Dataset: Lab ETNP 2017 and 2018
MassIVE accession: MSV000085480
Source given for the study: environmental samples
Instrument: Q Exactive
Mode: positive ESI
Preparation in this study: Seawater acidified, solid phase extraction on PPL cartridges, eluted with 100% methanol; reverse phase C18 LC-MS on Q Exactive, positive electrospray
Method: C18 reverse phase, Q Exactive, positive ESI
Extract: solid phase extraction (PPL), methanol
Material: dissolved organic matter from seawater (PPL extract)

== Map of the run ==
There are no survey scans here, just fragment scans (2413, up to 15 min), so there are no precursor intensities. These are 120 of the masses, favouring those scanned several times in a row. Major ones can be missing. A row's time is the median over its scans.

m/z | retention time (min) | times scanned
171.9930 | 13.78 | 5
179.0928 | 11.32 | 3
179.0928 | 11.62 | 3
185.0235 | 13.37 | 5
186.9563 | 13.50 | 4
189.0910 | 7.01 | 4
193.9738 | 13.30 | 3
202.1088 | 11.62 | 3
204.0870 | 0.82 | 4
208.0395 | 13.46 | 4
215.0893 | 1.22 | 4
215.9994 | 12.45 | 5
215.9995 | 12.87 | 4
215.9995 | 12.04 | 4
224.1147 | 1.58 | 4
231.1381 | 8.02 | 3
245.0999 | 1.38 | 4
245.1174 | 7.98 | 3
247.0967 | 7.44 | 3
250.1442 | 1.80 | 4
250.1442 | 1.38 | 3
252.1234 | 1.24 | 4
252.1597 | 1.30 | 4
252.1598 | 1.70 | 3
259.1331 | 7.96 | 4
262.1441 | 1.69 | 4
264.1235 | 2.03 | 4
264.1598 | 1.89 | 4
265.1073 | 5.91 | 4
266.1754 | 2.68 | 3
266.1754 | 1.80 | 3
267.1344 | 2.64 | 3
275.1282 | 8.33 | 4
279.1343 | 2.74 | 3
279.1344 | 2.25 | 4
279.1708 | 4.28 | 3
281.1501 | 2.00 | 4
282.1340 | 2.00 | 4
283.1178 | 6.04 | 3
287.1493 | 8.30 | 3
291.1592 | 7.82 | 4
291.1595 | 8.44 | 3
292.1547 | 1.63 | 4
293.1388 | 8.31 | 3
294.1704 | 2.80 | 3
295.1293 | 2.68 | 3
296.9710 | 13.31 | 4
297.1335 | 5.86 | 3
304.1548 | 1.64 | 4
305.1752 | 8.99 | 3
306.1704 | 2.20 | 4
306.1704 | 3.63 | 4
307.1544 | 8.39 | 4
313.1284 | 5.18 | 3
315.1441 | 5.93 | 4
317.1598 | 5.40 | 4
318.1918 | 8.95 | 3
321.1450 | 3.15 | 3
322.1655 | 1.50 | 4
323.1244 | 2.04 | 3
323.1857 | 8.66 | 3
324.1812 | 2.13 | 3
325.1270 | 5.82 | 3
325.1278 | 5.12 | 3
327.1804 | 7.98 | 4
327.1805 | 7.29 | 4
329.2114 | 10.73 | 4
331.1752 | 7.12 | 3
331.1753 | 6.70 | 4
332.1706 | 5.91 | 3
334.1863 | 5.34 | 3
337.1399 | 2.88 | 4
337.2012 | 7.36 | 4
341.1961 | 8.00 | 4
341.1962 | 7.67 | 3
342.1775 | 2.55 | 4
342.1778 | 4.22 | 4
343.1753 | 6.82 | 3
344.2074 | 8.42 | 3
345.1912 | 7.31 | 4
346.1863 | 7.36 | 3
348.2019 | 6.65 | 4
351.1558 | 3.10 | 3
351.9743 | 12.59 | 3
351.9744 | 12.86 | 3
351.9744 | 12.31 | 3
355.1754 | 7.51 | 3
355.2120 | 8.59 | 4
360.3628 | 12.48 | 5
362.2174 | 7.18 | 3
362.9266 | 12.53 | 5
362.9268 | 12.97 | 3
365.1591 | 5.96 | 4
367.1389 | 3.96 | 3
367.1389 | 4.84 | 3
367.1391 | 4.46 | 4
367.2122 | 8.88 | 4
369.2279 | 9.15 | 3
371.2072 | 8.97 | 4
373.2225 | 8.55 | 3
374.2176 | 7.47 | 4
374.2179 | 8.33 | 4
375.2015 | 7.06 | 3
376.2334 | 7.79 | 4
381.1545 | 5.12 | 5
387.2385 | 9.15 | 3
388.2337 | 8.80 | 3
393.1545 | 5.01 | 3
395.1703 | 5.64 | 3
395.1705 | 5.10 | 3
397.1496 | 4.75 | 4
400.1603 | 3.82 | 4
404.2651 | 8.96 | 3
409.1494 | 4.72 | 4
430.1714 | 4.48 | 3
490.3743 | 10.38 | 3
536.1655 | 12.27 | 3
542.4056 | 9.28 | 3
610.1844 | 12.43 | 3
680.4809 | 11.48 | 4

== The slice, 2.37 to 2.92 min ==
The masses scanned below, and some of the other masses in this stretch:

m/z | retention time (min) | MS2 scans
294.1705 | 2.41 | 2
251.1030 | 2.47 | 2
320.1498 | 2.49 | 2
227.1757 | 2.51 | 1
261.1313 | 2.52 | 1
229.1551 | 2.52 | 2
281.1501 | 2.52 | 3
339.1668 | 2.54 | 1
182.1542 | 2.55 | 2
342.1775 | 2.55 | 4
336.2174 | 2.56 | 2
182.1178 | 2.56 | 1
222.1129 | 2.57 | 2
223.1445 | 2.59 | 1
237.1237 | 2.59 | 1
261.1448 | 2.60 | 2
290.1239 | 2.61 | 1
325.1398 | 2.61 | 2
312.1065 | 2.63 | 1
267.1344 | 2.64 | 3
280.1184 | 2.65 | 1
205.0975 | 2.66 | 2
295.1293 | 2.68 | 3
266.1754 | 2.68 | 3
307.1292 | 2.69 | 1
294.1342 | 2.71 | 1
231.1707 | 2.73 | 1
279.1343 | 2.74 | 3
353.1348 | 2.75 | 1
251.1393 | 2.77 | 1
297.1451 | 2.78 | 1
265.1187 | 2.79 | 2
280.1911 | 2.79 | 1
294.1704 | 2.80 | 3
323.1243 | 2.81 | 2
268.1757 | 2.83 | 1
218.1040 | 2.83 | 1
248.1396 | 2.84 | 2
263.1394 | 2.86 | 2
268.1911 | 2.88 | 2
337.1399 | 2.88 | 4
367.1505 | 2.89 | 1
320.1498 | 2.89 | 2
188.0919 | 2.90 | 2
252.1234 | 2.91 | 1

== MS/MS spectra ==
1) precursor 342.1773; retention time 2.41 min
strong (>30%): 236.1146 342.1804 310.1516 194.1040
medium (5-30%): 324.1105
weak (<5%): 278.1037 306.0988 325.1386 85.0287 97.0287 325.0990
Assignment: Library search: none. No formula scored well. Neutral losses: CH4O to 310.1516.

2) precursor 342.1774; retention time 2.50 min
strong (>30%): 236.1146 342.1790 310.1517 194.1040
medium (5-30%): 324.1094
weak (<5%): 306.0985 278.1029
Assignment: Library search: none. No formula scored well. Neutral losses: CH4O to 310.1517.

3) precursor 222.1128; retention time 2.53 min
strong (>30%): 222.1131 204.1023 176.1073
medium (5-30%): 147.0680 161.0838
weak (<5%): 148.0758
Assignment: Likely formula C12H15NO3 ([M+H]+, ion C12H16NO3+). Estimated probability 0.92.
Fragment ions: m/z 222.1131 C12H16NO3+ precursor; m/z 204.1023 C12H14NO2+ (H2O lost); m/z 176.1073 C11H14NO+ (CH2O2 lost); m/z 148.0758 C9H10NO+ (C3H6O2 lost); m/z 147.0680 C9H9NO+•

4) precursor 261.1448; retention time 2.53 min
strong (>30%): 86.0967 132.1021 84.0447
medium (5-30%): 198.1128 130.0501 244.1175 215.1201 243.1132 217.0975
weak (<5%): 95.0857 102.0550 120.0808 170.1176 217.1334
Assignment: C11H20N2O5, seen as [M+H]+. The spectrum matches gamma-Glutamylleucine, CC(C)CC(N=C(O)CCC(N)C(=O)O)C(=O)O (MSI level 2). A positional isomer or stereoisomer could give the same spectrum. Belongs to Organic acids and derivatives > Carboxylic acids and derivatives.
Fragment ions: m/z 244.1175 C11H18NO5+ (NH3 lost); m/z 198.1128 C10H16NO3+ (CH5NO2 lost); m/z 170.1176 C9H16NO2+ (C2H5NO3 lost); m/z 132.1021 C6H14NO2+; m/z 130.0501 C5H8NO3+; m/z 102.0550 C4H8NO2+; m/z 86.0967 C5H12N+; m/z 84.0447 C4H6NO+

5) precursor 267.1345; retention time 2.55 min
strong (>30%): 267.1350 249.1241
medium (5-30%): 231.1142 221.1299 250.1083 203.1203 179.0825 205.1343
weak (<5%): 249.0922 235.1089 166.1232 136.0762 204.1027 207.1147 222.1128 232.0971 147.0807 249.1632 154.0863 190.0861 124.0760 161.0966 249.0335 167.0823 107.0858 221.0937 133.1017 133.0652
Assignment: Likely formula C13H18N2O4 ([M+H]+, ion C13H19N2O4+). Estimated probability 0.75.
Fragment ions: m/z 267.1350 C13H19N2O4+ precursor; m/z 250.1083 C13H16NO4+ (NH3 lost); m/z 249.1241 C13H17N2O3+ (H2O lost); m/z 235.1089 C12H15N2O3+ (CH4O lost); m/z 232.0971 C13H14NO3+ (H2O + NH3 lost); m/z 222.1128 C12H16NO3+ (CH3NO lost); m/z 205.1343 C12H17N2O+ (CH2O3 lost); m/z 204.1027 C12H14NO2+ (CH5NO2 lost); m/z 190.0861 C11H12NO2+ (C2H7NO2 lost); m/z 179.0825 C9H11N2O2+ (C4H8O2 lost); m/z 167.0823 C8H11N2O2+; m/z 166.1232 C10H16NO+; m/z 161.0966 C11H13O+; m/z 154.0863 C8H12NO2+; m/z 147.0807 C10H11O+; m/z 136.0762 C8H10NO+; m/z 133.1017 C10H13+; m/z 133.0652 C9H9O+; m/z 124.0760 C7H10NO+; m/z 107.0858 C8H11+

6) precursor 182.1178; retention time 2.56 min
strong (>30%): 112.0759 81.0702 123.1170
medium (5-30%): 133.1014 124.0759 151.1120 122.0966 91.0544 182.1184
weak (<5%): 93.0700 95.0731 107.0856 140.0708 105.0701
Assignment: Likely formula C10H15NO2 ([M+H]+, ion C10H16NO2+). Estimated probability 0.84.
Structure candidates for C10H15NO2 [M+H]+, most likely first: 1,7,7-trimethyl-3-nitrosobicyclo[2.2.1]heptan-2-one, CC12CCC(C(N=O)C1=O)C2(C)C 15%; 2-Nitro-p-mentha-1,5-diene, CC1=C([N+](=O)[O-])CC(C(C)C)C=C1 8%; other 77%
Fragment ions: m/z 182.1184 C10H16NO2+ precursor; m/z 124.0759 C7H10NO+ (C3H6O lost); m/z 123.1170 C9H15+ (CHNO2 lost); m/z 122.0966 C8H12N+ (C2H4O2 lost); m/z 112.0759 C6H10NO+ (C4H6O lost); m/z 107.0856 C8H11+ (C2H5NO2 lost); m/z 93.0700 C7H9+ (C3H7NO2 lost); m/z 91.0544 C7H7+ (C3H9NO2 lost); m/z 81.0702 C6H9+

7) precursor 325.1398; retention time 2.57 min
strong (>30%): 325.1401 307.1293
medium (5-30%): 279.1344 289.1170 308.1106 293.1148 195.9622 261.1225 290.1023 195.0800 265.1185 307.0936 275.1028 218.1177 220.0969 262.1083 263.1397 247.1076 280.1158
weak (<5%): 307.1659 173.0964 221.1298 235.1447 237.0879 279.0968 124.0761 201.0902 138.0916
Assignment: Composition C15H21N2O6+; not identified further. Estimated probability 0.99.
Fragment ions: m/z 325.1401 C15H21N2O6+ precursor; m/z 307.1293 C15H19N2O5+ (H2O lost); m/z 290.1023 C15H16NO5+ (H2O + NH3 lost); m/z 279.1344 C14H19N2O4+ (CH2O2 lost); m/z 275.1028 C14H15N2O4+; m/z 265.1185 C13H17N2O4+ (C2H4O2 lost); m/z 263.1397 C14H19N2O3+ (CH2O3 lost); m/z 262.1083 C14H16NO4+ (CH5NO2 lost); m/z 247.1076 C13H15N2O3+ (C2H6O3 lost); m/z 237.0879 C11H13N2O4+ (C4H8O2 lost); m/z 235.1447 C13H19N2O2+ (C2H2O4 lost); m/z 220.0969 C12H14NO3+; m/z 218.1177 C13H16NO2+; m/z 195.0800 C14H11O+; m/z 173.0964 C12H13O+; m/z 138.0916 C8H12NO+; m/z 124.0761 C7H10NO+

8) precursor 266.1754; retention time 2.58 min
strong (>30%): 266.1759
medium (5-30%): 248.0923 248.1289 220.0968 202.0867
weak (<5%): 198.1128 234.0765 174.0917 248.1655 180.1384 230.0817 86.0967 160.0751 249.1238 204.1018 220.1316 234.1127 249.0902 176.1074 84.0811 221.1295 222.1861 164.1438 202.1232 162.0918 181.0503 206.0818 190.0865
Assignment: Composition C15H24NO3+; not identified further.

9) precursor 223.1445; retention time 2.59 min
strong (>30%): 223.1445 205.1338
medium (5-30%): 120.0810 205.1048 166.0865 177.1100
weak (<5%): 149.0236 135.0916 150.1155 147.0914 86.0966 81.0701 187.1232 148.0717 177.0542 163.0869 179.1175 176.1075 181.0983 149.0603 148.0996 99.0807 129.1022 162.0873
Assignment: Composition C12H19N2O2+; not identified further. Estimated probability 0.91.
Fragment ions: m/z 223.1445 C12H19N2O2+ precursor; m/z 205.1338 C12H17N2O+ (H2O lost); m/z 187.1232 C12H15N2+ (2 H2O lost); m/z 181.0983 C9H13N2O2+ (C3H6 lost); m/z 179.1175 C10H15N2O+ (C2H4O lost); m/z 176.1075 C11H14NO+ (CH5NO lost); m/z 166.0865 C9H12NO2+ (C3H7N lost); m/z 163.0869 C9H11N2O+ (C3H8O lost); m/z 149.0603 C9H9O2+ (C3H10N2 lost); m/z 147.0914 C9H11N2+ (C3H8O2 lost); m/z 135.0916 C8H11N2+ (C4H8O2 lost); m/z 120.0810 C8H10N+; m/z 86.0966 C5H12N+; m/z 81.0701 C6H9+

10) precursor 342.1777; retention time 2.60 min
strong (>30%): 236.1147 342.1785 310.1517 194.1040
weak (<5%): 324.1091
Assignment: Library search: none. No formula scored well. Neutral losses: CH4O to 310.1517.

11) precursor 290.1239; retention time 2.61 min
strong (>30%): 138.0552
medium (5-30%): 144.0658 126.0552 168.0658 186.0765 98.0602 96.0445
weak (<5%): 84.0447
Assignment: Composition C12H20NO7+; not identified further. Estimated probability 1.00. Class: Organooxygen compounds.
Fragment ions: m/z 186.0765 C8H12NO4+; m/z 168.0658 C8H10NO3+; m/z 144.0658 C6H10NO3+; m/z 138.0552 C7H8NO2+; m/z 126.0552 C6H8NO2+; m/z 98.0602 C5H8NO+; m/z 96.0445 C5H6NO+; m/z 84.0447 C4H6NO+

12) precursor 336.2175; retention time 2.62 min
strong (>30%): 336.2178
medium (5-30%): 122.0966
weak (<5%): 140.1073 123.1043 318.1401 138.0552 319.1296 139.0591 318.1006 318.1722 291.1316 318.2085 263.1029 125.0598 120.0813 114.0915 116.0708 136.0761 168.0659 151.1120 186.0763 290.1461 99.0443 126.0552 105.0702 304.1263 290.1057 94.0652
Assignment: Likely formula C19H29NO4 ([M+H]+, ion C19H30NO4+). Estimated probability 0.80.
Fragment ions: m/z 336.2178 C19H30NO4+ precursor; m/z 186.0763 C8H12NO4+; m/z 168.0659 C8H10NO3+; m/z 151.1120 C10H15O+; m/z 140.1073 C8H14NO+; m/z 138.0552 C7H8NO2+; m/z 136.0761 C8H10NO+; m/z 126.0552 C6H8NO2+; m/z 125.0598 C7H9O2+; m/z 122.0966 C8H12N+; m/z 120.0813 C8H10N+; m/z 116.0708 C5H10NO2+; m/z 114.0915 C6H12NO+; m/z 105.0702 C8H9+; m/z 99.0443 C5H7O2+; m/z 94.0652 C6H8N+

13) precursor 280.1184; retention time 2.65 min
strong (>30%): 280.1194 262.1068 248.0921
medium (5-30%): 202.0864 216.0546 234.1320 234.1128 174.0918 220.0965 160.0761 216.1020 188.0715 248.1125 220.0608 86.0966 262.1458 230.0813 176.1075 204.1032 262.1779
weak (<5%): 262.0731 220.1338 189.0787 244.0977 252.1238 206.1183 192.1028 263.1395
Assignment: Composition C14H18NO5+; not identified further. Estimated probability 1.00.
Fragment ions: m/z 280.1194 C14H18NO5+ precursor; m/z 262.1068 C14H16NO4+ (H2O lost); m/z 252.1238 C13H18NO4+ (CO lost); m/z 248.0921 C13H14NO4+ (CH4O lost); m/z 244.0977 C14H14NO3+ (2 H2O lost); m/z 234.1128 C13H16NO3+ (CH2O2 lost); m/z 230.0813 C13H12NO3+; m/z 220.0965 C12H14NO3+ (C2H4O2 lost); m/z 220.0608 C11H10NO4+ (C3H8O lost); m/z 216.1020 C13H14NO2+ (CH2O2 + H2O lost); m/z 206.1183 C12H16NO2+ (C2H2O3 lost); m/z 202.0864 C12H12NO2+ (C2H6O3 lost); m/z 192.1028 C11H14NO2+ (C3H4O3 lost); m/z 188.0715 C11H10NO2+ (C3H8O3 lost); m/z 176.1075 C11H14NO+; m/z 174.0918 C11H12NO+; m/z 160.0761 C10H10NO+; m/z 86.0966 C5H12N+

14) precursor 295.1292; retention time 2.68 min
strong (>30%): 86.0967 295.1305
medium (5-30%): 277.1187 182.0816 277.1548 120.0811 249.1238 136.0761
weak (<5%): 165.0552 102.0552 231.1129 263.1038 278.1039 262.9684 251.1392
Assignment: Composition C14H19N2O5+; not identified further. Estimated probability 1.00.
Fragment ions: m/z 295.1305 C14H19N2O5+ precursor; m/z 277.1187 C14H17N2O4+ (H2O lost); m/z 263.1038 C13H15N2O4+ (CH4O lost); m/z 249.1238 C13H17N2O3+ (CH2O2 lost); m/z 231.1129 C13H15N2O2+ (CH2O2 + H2O lost); m/z 182.0816 C9H12NO3+; m/z 165.0552 C9H9O3+; m/z 136.0761 C8H10NO+; m/z 120.0811 C8H10N+; m/z 102.0552 C4H8NO2+; m/z 86.0967 C5H12N+

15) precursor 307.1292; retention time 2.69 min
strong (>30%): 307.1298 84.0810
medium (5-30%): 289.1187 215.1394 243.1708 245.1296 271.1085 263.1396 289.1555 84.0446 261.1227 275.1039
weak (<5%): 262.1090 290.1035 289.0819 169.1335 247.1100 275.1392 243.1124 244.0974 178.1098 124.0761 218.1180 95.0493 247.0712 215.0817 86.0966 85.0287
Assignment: Composition C15H19N2O5+; not identified further. Estimated probability 1.00.
Fragment ions: m/z 307.1298 C15H19N2O5+ precursor; m/z 290.1035 C15H16NO5+ (NH3 lost); m/z 289.1187 C15H17N2O4+ (H2O lost); m/z 275.1039 C14H15N2O4+ (CH4O lost); m/z 271.1085 C15H15N2O3+ (2 H2O lost); m/z 263.1396 C14H19N2O3+ (CO2 lost); m/z 261.1227 C14H17N2O3+ (CH2O2 lost); m/z 247.0712 C12H11N2O4+ (C3H8O lost); m/z 245.1296 C14H17N2O2+ (CH2O3 lost); m/z 244.0974 C14H14NO3+ (CH5NO2 lost); m/z 243.1124 C14H15N2O2+ (CH2O2 + H2O lost); m/z 218.1180 C13H16NO2+ (C2H3NO3 lost); m/z 215.0817 C12H11N2O2+ (C3H8O3 lost); m/z 178.1098 C10H14N2O+•; m/z 124.0761 C7H10NO+; m/z 95.0493 C6H7O+; m/z 86.0966 C5H12N+; m/z 85.0287 C4H5O2+; m/z 84.0810 C5H10N+; m/z 84.0446 C4H6NO+

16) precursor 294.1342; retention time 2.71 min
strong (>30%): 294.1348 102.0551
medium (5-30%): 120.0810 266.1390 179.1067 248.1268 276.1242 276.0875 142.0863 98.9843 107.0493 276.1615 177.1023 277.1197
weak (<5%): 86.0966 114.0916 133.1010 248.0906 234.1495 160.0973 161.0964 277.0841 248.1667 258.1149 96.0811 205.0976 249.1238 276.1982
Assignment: Likely formula C15H19NO5 ([M+H]+, ion C15H20NO5+). Estimated probability 0.81.
Fragment ions: m/z 294.1348 C15H20NO5+ precursor; m/z 276.1242 C15H18NO4+ (H2O lost); m/z 266.1390 C14H20NO4+ (CO lost); m/z 179.1067 C11H15O2+; m/z 161.0964 C11H13O+; m/z 160.0973 C7H14NO3+; m/z 142.0863 C7H12NO2+; m/z 133.1010 C10H13+; m/z 120.0810 C8H10N+; m/z 114.0916 C6H12NO+; m/z 107.0493 C7H7O+; m/z 102.0551 C4H8NO2+; m/z 96.0811 C6H10N+; m/z 86.0966 C5H12N+

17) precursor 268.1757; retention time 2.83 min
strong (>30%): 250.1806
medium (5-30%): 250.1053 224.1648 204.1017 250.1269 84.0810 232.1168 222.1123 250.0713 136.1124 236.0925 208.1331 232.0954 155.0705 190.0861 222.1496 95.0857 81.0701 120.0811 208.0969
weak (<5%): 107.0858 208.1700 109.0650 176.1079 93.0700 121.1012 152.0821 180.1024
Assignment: Composition C11H26NO6+; not identified further. This scan alone may not settle the call.

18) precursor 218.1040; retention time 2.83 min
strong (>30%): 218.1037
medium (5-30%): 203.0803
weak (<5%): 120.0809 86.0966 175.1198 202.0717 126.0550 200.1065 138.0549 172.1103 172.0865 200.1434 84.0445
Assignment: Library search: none. No formula scored well. By mass alone: 126.0550 C6H8NO2+, 86.0966 C5H12N+, 84.0445 C4H6NO+.

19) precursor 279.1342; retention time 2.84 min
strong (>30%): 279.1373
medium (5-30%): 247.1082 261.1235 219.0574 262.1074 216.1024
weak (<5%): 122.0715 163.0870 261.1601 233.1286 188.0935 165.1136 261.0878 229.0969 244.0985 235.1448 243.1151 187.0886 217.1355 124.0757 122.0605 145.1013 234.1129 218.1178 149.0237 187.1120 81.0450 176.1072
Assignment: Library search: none. No formula scored well. Neutral losses: NH3 to 262.1074, H2O to 261.1235, CH4O to 247.1082, CH2O2 to 233.1286. By mass alone: 145.1013 C11H13+, 124.0757 C7H10NO+, 122.0715 C6H8N3+, 122.0605 C7H8NO+, 81.0450 C4H5N2+.

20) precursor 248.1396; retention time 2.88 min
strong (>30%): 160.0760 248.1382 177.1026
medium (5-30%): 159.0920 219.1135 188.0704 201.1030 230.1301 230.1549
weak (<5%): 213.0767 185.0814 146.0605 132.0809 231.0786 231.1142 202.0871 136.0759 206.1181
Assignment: Tentatively 3-amino-N-[2-(5-hydroxy-1H-indol-3-yl)ethyl]propanamide, NCCC(=O)NCCc1c[nH]c2ccc(O)cc12 (C13H17N3O2, [M+H]+). Estimated probability 0.67. Class: Indoles and derivatives.
Structure candidates for C13H17N3O2 [M+H]+, most likely first: 3-amino-N-[2-(5-hydroxy-1H-indol-3-yl)ethyl]propanamide, NCCC(=O)NCCc1c[nH]c2ccc(O)cc12 67%; other 33%
Fragment ions: m/z 248.1382 C13H18N3O2+ precursor; m/z 230.1301 C13H16N3O+ (H2O lost); m/z 219.1135 C12H15N2O2+ (CH3N lost); m/z 201.1030 C12H13N2O+ (CH5NO lost); m/z 188.0704 C11H10NO2+ (C2H8N2 lost); m/z 177.1026 C10H13N2O+ (C3H5NO lost); m/z 160.0760 C10H10NO+ (C3H8N2O lost); m/z 159.0920 C10H11N2+ (C3H7NO2 lost); m/z 146.0605 C9H8NO+; m/z 132.0809 C9H10N+

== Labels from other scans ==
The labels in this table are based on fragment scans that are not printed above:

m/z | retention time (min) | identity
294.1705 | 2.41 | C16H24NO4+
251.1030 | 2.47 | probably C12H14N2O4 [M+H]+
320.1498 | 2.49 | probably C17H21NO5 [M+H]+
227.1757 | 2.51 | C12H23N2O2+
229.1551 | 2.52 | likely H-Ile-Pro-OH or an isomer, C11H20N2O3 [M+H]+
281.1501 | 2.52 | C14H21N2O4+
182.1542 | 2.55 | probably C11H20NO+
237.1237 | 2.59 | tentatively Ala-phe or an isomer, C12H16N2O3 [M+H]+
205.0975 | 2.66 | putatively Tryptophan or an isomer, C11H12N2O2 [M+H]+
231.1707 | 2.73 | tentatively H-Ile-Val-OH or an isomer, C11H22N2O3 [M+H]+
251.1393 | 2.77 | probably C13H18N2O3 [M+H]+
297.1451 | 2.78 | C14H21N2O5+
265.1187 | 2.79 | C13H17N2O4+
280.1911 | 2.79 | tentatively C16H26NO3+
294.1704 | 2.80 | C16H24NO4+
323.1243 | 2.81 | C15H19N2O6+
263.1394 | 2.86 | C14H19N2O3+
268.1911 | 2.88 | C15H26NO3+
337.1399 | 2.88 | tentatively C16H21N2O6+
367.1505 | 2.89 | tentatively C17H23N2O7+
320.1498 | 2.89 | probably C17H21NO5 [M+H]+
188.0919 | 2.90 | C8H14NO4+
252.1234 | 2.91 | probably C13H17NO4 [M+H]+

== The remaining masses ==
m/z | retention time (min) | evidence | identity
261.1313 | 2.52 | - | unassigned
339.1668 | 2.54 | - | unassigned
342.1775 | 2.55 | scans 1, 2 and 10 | unassigned
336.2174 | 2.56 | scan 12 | probably C19H29NO4 [M+H]+
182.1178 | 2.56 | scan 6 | probably C10H15NO2 [M+H]+
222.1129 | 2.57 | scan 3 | probably C12H15NO3 [M+H]+
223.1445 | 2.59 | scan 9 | C12H19N2O2+
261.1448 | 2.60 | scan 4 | putatively gamma-Glutamylleucine or an isomer, C11H20N2O5 [M+H]+
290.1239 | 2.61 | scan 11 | C12H20NO7+
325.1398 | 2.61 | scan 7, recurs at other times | C15H21N2O6+ (perhaps background, or a peak's tail)
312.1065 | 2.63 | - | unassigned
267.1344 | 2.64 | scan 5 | probably C13H18N2O4 [M+H]+
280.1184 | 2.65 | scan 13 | C14H18NO5+
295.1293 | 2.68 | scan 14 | C14H19N2O5+
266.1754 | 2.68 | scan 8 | probably C15H24NO3+
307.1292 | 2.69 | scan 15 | C15H19N2O5+
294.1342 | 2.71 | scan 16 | probably C15H19NO5 [M+H]+
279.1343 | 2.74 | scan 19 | unassigned
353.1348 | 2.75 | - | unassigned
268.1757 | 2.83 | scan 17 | probably C11H26NO6+
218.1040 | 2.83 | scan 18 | unassigned
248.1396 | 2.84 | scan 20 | tentatively 3-amino-N-[2-(5-hydroxy-1H-indol-3-yl)ethyl]propanamide, C13H17N3O2 [M+H]+